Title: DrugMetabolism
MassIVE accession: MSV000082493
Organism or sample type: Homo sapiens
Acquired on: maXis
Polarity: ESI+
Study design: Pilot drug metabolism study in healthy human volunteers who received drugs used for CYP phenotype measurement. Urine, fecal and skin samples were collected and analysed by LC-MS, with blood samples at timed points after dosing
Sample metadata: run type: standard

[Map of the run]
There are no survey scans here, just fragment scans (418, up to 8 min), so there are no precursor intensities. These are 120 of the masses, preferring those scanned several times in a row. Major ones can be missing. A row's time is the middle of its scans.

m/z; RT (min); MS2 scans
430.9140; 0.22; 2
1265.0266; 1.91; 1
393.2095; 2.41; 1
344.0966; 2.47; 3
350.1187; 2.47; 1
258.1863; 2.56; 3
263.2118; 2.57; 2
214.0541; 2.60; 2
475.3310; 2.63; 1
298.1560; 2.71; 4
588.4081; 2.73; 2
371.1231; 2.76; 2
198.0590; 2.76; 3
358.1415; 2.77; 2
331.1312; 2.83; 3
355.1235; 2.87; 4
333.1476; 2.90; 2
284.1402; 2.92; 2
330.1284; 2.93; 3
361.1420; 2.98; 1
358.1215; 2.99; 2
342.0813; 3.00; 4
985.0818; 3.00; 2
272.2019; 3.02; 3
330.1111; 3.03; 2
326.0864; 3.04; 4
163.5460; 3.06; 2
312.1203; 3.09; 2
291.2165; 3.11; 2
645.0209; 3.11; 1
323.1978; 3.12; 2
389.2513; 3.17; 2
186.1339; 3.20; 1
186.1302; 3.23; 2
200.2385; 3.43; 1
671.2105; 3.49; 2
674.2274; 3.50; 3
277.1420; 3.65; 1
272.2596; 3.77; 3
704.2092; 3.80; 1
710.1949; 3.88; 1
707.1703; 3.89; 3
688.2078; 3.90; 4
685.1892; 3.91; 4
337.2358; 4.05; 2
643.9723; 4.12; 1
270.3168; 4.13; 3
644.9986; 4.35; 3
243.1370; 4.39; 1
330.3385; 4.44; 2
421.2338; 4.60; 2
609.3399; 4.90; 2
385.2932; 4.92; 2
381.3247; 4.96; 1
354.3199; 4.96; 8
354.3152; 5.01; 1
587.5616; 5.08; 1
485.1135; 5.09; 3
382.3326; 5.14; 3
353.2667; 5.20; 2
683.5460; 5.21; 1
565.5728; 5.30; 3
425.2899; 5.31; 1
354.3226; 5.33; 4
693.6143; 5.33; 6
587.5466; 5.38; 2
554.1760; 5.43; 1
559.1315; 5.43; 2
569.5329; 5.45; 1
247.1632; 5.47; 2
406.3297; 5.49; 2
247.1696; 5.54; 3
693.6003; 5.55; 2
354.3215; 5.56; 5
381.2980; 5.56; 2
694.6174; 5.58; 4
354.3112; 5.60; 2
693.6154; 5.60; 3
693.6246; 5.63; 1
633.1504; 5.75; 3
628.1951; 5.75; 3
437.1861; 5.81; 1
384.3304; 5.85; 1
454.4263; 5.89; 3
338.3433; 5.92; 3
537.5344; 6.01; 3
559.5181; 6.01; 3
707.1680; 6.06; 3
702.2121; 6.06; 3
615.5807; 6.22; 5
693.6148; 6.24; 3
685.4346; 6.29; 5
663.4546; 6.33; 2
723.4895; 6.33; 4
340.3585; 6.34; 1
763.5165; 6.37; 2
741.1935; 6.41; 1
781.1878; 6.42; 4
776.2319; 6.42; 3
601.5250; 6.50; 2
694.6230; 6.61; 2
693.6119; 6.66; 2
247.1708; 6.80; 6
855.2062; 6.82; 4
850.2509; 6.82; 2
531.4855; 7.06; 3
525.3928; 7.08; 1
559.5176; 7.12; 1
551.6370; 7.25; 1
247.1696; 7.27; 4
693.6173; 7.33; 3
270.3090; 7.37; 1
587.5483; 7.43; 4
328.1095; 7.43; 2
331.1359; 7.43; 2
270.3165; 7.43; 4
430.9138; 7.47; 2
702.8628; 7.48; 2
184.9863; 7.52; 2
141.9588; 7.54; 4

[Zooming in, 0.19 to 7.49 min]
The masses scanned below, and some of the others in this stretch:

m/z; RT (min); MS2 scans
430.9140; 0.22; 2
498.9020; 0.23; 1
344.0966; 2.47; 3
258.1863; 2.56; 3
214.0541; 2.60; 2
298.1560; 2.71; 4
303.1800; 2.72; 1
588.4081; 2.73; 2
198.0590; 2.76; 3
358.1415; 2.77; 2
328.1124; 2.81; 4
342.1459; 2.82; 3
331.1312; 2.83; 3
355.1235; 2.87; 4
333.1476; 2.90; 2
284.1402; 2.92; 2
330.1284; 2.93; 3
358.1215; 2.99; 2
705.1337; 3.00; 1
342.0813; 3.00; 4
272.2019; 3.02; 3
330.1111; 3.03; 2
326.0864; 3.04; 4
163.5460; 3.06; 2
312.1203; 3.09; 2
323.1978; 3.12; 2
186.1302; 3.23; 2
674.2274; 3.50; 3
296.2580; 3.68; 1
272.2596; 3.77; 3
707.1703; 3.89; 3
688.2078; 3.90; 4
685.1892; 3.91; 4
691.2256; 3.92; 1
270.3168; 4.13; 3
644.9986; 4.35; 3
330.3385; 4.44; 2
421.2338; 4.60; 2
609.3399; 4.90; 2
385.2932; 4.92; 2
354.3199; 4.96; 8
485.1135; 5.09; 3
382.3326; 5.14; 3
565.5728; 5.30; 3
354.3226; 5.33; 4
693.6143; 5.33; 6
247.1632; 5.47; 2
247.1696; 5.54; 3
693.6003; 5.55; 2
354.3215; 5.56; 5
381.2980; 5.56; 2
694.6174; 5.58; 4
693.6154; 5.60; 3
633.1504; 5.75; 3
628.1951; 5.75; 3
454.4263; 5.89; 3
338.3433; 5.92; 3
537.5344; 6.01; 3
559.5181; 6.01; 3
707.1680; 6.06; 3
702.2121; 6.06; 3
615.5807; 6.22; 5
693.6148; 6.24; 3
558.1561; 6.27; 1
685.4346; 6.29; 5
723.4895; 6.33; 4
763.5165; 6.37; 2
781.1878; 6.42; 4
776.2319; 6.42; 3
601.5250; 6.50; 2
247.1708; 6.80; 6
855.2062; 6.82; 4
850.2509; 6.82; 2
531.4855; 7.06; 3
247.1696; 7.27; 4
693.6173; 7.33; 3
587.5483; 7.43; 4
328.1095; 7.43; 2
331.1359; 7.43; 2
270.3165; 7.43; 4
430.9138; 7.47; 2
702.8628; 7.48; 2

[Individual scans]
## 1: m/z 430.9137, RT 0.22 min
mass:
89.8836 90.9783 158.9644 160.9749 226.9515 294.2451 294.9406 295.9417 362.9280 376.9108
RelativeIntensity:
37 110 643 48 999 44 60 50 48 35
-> Likely salt cluster ion.

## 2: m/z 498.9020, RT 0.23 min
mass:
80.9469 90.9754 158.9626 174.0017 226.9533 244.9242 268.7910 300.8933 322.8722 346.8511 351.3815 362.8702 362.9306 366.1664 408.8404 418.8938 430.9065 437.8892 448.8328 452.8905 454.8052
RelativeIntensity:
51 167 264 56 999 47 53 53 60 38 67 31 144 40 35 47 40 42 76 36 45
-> Likely salt cluster ion.

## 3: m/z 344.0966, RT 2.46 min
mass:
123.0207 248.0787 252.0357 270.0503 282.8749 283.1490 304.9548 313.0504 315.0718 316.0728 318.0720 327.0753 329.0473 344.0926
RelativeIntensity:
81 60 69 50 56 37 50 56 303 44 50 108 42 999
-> Ion formula probably C18H16ClFN3O+. This scan alone may not settle the call.

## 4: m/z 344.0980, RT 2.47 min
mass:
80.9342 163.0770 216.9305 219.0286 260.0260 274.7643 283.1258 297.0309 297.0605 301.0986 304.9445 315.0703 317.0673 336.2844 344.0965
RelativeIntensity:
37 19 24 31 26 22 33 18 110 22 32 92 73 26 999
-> Ion formula probably C18H16ClFN3O+. This scan alone may not settle the call.
Structure candidates for C18H15ClFN3O [M+H]+, most likely first:
- Cc1ncc(CN)n1-c1ccc(Cl)cc1C(=O)c1ccccc1F, p=25%
- something else, p=75%
Assigned peaks:
- 344.0965 = C18H16ClFN3O+ (precursor)
- 315.0703 = C17H13ClFN2O+ (CH3N lost)
- 297.0605 = C17H11ClFN2+ (CH5NO lost)
- 283.1258 = C17H16FN2O+ (CClN lost)
- 260.0260 = C14H8ClFNO+ (C4H8N2 lost)

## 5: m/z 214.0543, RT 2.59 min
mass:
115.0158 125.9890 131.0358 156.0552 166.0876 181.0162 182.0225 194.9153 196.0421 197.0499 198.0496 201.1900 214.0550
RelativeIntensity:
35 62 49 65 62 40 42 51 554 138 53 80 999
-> Precursor loses H2O to 196.0421. Candidate ion formulas, none certain: C9H12NO3S+, score 0.21.

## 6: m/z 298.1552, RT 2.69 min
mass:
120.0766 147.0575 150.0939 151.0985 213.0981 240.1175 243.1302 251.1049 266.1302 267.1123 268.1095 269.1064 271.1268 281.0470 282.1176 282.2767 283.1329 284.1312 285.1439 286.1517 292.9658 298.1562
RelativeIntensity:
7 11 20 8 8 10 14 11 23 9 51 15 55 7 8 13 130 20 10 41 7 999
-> Ion C17H20N3O2+, likely [M+H]+ of C17H19N3O2; structure open. This scan alone may not settle the call.
Assigned peaks:
- 298.1562 = C17H20N3O2+ (precursor)
- 268.1095 = C15H14N3O2+ (C2H6 lost)
- 267.1123 = C16H15N2O2+ (CH5N lost)
- 266.1302 = C16H16N3O+ (CH4O lost)
- 120.0766 = C3H10N3O2+

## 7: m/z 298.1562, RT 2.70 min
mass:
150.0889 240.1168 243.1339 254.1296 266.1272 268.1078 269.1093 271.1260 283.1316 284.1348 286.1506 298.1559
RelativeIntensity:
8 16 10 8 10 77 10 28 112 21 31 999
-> Ion formula probably C17H20N3O2+. This scan alone may not settle the call.
Assigned peaks:
- 298.1559 = C17H20N3O2+ (precursor)
- 268.1078 = C15H14N3O2+ (C2H6 lost)
- 266.1272 = C16H16N3O+ (CH4O lost)
- 254.1296 = C15H16N3O+ (C2H4O lost)
- 150.0889 = C9H12NO+

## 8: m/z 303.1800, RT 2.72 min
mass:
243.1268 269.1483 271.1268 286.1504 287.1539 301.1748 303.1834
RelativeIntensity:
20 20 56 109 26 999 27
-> Ion formula probably C15H27O6+. This scan alone may not settle the call. Some main peaks are unassigned, so the spectrum may be mixed.

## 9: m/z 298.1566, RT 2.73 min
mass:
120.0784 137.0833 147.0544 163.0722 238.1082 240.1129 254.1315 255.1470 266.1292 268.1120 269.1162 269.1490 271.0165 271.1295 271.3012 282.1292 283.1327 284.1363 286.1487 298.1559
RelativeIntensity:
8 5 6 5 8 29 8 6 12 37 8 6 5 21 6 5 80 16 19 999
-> Ion C17H20N3O2+, likely [M+H]+ of C17H19N3O2; structure open. This scan alone may not settle the call.
Assigned peaks:
- 298.1559 = C17H20N3O2+ (precursor)
- 266.1292 = C16H16N3O+ (CH4O lost)
- 255.1470 = C16H19N2O+ (HNCO lost)
- 240.1129 = C14H14N3O+ (C3H6O lost)
- 147.0544 = C8H7N2O+

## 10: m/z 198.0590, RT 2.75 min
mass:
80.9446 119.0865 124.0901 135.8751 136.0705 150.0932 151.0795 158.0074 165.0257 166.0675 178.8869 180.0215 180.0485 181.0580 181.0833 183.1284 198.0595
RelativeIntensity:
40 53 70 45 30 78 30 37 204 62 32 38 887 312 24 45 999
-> Ion C9H12NO2S+, likely [M+H]+ of C9H11NO2S; structure open. This scan alone may not settle the call.
Assigned peaks:
- 198.0595 = C9H12NO2S+ (precursor)
- 180.0485 = C9H10NOS+ (H2O lost)
- 119.0865 = C9H11+ (HNO2S lost)

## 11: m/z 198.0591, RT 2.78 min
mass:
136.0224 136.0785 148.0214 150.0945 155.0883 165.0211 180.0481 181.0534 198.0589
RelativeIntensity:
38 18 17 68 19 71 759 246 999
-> Ion C9H12NO2S+, likely [M+H]+ of C9H11NO2S; structure open.
Assigned peaks:
- 198.0589 = C9H12NO2S+ (precursor)
- 180.0481 = C9H10NOS+ (H2O lost)
- 136.0224 = C7H6NS+ (C2H6O2 lost)

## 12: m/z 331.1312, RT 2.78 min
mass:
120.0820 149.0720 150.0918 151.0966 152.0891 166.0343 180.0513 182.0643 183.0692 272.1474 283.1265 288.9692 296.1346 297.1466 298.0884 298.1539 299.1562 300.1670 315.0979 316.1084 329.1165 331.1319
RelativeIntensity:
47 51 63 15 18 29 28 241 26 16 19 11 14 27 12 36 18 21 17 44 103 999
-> Candidate ion formulas, none certain: C14H23N2O5S+, score 0.09.

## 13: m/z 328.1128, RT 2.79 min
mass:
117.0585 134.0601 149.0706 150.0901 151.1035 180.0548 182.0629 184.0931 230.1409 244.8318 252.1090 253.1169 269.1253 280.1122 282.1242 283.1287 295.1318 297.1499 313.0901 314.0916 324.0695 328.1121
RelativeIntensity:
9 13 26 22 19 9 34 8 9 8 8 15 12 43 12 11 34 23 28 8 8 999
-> Ion formula probably C17H18N3O2S+. This scan alone may not settle the call.

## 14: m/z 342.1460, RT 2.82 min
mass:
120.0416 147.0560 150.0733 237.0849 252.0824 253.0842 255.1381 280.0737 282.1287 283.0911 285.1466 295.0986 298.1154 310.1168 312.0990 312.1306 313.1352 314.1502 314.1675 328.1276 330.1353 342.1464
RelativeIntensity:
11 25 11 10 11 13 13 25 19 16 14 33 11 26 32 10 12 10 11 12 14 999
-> Precursor loses CO to 314.1502, CH4O to 310.1168.

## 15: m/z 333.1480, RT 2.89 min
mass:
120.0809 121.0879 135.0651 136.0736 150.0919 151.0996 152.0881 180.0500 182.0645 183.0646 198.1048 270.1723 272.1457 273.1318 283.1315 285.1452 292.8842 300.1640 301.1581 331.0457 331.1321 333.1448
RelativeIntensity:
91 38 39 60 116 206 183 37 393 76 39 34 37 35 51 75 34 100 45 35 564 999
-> Precursor loses CH4S to 285.1452. By mass alone: 120.0809 C8H10N+. Often a marker: 120.0809 (phenylalanine immonium); isomers are possible.

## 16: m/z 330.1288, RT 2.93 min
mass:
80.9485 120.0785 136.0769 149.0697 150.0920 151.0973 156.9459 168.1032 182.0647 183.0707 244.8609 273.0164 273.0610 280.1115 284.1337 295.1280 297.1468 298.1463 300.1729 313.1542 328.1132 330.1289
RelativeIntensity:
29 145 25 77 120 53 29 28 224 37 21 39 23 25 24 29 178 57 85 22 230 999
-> Likely Ufiprazole, COc1ccc2nc(SCc3ncc(C)c(OC)c3C)[nH]c2c1 (C17H19N3O2S, [M+H]+).

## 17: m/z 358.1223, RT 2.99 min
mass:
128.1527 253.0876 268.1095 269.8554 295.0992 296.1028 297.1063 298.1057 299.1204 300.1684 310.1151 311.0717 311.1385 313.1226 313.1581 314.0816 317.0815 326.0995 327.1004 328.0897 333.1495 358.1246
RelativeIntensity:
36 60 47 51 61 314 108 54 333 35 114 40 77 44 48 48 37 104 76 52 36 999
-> Candidate ion formulas, none certain: C18H20N3O3S+, score 0.57. Top candidate: [M+H]+ of C18H19N3O3S. If C18H20N3O3S+: fragments: 314.0816 C17H16NO3S+, 311.1385 C18H19N2O3+, 310.1151 C17H16N3O3+, 299.1204 C17H19N2OS+, 253.0876 C13H17O3S+.

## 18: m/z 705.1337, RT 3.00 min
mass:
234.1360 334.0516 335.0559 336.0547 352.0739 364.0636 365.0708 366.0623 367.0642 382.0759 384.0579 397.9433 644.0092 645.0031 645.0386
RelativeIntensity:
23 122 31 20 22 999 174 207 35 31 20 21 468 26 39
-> Likely alpha-Hydroxymidazolam, OCc1ncc2n1-c1ccc(Cl)cc1C(c1ccccc1F)=NC2 (C18H13ClFN3O, [2M+Na]+). Likely class: Benzodiazepines. Another ion of the same compound would help confirm this.

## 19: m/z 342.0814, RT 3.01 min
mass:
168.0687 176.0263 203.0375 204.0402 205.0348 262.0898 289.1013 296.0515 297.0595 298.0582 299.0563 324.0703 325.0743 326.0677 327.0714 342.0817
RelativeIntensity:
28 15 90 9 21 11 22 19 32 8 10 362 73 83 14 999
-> Comes out with scan 18, and the two masses fit one molecule, C18H13ClFN3O, as [2M+Na]+ there and [M+H]+ here. Neutral formula C18H13ClFN3O ([M+H]+); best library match alpha-Hydroxymidazolam, SMILES OCc1ncc2n1-c1ccc(Cl)cc1C(c1ccccc1F)=NC2.
Assigned peaks:
- 342.0817 = C18H14ClFN3O+ (precursor)
- 324.0703 = C18H12ClFN3+ (H2O lost)
- 297.0595 = C17H11ClFN2+ (CH3NO lost)

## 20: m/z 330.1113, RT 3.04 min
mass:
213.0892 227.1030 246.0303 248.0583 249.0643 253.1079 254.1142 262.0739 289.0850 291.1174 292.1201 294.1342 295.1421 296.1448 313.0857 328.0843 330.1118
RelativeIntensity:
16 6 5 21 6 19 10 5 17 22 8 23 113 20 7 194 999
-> Ion C16H17ClN5O+, likely [M+H]+ of C16H16ClN5O; structure open.

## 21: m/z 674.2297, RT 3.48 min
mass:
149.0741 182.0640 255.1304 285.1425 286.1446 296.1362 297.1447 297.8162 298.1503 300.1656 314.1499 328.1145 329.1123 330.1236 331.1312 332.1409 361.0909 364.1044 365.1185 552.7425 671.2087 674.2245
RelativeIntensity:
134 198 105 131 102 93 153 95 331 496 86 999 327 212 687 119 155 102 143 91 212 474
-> Candidate ion formulas, none certain: C29H40NO17+, score 0.35.

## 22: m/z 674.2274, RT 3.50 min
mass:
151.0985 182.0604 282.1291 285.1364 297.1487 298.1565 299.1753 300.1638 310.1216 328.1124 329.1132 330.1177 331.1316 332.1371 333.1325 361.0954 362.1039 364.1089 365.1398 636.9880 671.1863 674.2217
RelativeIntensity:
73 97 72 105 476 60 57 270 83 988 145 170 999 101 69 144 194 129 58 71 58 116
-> Candidate ion formulas, none certain: C29H40NO17+, score 0.31.

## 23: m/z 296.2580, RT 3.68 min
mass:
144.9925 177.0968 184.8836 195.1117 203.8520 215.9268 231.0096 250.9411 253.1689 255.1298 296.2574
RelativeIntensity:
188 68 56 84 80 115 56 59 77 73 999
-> Ion formula probably C16H35NNaO2+. Another ion of the same compound would help confirm this.

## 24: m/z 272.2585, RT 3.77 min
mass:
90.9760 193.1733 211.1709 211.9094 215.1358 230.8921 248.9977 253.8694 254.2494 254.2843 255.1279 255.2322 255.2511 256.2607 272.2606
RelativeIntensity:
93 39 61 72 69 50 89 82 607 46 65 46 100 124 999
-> Candidate ion formulas, none certain: C16H34NO2+, score 0.83. Top candidate: [M+H]+ of C16H33NO2. If C16H34NO2+: fragment formulas: 255.2322 C16H31O2+, 254.2494 C16H32NO+.

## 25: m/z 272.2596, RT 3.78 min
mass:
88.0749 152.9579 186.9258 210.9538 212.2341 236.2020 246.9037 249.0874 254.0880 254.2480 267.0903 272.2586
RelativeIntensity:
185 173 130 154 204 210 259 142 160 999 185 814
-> Ion formula probably C16H34NO2+.

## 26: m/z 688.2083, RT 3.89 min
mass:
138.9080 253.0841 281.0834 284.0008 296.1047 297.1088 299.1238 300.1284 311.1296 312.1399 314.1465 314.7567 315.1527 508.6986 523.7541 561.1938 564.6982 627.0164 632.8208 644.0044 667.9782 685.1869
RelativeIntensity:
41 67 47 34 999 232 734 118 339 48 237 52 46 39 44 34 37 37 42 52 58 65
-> Candidate ion formulas, none certain: C29H38NO18+, score 0.32.

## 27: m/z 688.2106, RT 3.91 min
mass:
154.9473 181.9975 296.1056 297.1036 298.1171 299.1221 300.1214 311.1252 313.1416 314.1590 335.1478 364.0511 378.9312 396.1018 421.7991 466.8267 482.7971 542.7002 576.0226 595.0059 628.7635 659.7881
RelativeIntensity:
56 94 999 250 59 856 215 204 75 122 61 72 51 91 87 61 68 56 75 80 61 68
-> Candidate ion formulas, none certain: C29H38NO18+, score 0.19.

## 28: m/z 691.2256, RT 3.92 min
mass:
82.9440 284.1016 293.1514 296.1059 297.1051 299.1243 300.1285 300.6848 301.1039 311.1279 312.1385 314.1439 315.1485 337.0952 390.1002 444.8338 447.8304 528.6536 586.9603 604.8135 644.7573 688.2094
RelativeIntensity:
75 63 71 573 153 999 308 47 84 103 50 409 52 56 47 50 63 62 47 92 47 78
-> Candidate ion formulas, none certain: C37H36N2NaO10+, score 0.10.

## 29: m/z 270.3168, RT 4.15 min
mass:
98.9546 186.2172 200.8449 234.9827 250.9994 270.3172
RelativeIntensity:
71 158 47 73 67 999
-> The ion is C18H40N+. This scan alone may not settle the call.

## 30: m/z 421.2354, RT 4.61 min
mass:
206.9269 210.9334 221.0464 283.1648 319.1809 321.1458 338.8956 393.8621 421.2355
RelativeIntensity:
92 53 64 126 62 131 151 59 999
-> Ion formula probably C18H39NaO7P+. This scan alone may not settle the call.

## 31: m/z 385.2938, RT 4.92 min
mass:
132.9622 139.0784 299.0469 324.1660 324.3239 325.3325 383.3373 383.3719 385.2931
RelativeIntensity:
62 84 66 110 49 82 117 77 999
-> The ion is C20H42NaO5+. Another ion of the same compound would help confirm this.

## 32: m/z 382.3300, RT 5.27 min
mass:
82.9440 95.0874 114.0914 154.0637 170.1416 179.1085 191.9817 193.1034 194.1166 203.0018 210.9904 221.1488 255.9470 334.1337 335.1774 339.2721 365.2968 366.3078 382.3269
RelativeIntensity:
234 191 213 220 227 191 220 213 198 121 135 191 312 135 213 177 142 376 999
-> Ion formula probably C23H44NO3+. This scan alone may not settle the call.

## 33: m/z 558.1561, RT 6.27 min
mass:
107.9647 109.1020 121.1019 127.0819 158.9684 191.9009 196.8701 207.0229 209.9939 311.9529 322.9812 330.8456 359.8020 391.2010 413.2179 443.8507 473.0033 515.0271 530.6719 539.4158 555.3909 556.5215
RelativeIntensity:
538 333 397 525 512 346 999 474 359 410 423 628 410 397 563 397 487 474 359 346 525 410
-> By mass alone: 121.1019 C9H13+, 109.1020 C8H13+.

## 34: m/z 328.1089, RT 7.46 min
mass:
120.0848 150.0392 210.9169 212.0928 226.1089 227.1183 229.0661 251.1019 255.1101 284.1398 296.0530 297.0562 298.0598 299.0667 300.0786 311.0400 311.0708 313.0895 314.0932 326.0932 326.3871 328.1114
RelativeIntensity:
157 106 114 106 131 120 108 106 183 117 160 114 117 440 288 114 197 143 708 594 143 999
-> Precursor loses C2H4 to 300.0786. Candidate ion formulas, none certain: C17H15FN3O3+, score 0.23.

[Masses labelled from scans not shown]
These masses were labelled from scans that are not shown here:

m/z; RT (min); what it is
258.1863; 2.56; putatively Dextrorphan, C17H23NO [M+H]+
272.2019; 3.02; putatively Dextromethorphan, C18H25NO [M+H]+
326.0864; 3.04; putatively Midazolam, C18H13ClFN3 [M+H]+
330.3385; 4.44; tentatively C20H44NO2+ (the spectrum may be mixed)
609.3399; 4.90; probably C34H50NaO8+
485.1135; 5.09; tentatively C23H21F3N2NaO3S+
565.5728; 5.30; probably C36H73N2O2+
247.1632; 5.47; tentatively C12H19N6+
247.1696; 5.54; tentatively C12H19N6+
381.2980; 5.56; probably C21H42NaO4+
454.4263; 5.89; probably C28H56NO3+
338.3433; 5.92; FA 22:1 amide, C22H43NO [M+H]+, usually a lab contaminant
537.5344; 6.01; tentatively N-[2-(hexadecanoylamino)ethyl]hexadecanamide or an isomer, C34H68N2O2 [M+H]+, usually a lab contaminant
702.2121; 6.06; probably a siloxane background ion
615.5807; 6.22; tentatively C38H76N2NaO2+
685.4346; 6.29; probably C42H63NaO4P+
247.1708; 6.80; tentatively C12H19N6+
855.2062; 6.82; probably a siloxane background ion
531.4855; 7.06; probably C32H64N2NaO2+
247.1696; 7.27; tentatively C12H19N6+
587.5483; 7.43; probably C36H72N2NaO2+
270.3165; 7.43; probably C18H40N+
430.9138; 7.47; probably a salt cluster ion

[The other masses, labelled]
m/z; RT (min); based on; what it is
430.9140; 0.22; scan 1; probably a salt cluster ion
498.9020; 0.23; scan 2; probably a salt cluster ion
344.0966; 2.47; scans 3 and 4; tentatively C18H16ClFN3O+
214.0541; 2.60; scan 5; unknown
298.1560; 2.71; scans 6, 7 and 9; probably C17H19N3O2 [M+H]+
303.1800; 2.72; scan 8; tentatively C15H27O6+ (the spectrum may be mixed)
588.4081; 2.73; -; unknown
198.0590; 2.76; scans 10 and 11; probably C9H11NO2S [M+H]+
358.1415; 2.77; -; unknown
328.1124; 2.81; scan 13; tentatively C17H18N3O2S+
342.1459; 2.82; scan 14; unknown
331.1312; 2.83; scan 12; unknown
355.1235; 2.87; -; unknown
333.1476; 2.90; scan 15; unknown
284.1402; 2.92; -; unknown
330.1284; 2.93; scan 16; likely Ufiprazole, C17H19N3O2S [M+H]+
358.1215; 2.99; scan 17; unknown
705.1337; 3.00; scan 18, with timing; probably [2M+Na]+ of the molecule that gives 342.0813 (putatively alpha-Hydroxymidazolam)
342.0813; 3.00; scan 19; putatively alpha-Hydroxymidazolam, C18H13ClFN3O [M+H]+
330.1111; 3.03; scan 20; probably C16H16ClN5O [M+H]+
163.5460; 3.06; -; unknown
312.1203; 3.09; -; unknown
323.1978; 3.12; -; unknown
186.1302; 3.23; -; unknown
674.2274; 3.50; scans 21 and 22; unknown
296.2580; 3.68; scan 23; tentatively C16H35NNaO2+
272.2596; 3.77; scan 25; tentatively C16H34NO2+
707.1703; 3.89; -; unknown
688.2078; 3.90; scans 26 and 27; unknown
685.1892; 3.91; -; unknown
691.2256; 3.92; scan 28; unknown
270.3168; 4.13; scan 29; probably C18H40N+
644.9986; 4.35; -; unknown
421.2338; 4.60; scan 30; tentatively C18H39NaO7P+
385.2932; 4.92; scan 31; probably C20H42NaO5+
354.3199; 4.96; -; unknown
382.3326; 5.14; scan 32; tentatively C23H44NO3+
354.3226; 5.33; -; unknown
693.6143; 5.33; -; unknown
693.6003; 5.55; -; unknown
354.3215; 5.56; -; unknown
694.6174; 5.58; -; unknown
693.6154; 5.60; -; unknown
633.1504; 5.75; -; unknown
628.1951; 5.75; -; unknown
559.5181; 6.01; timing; probably [M+Na]+ of the molecule that gives 537.5344 (tentatively N-[2-(hexadecanoylamino)ethyl]hexadecanamide or an isomer), usually a lab contaminant
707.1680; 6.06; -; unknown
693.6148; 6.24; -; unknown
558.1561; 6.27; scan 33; unknown
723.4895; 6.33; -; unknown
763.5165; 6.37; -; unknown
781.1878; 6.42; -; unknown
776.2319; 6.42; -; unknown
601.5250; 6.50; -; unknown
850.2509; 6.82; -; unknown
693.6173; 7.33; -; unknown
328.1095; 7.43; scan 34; unknown
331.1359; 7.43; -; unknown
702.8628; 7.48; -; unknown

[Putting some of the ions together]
- At 3.00 min, 2 masses probably come from one molecule, putatively alpha-Hydroxymidazolam (C18H13ClFN3O): 342.0813 [M+H]+ and 705.1337 [2M+Na]+.
- At 6.01 min, 2 masses probably come from one molecule, tentatively N-[2-(hexadecanoylamino)ethyl]hexadecanamide or an isomer (C34H68N2O2), usually a lab contaminant: 537.5344 [M+H]+ and 559.5181 [M+Na]+.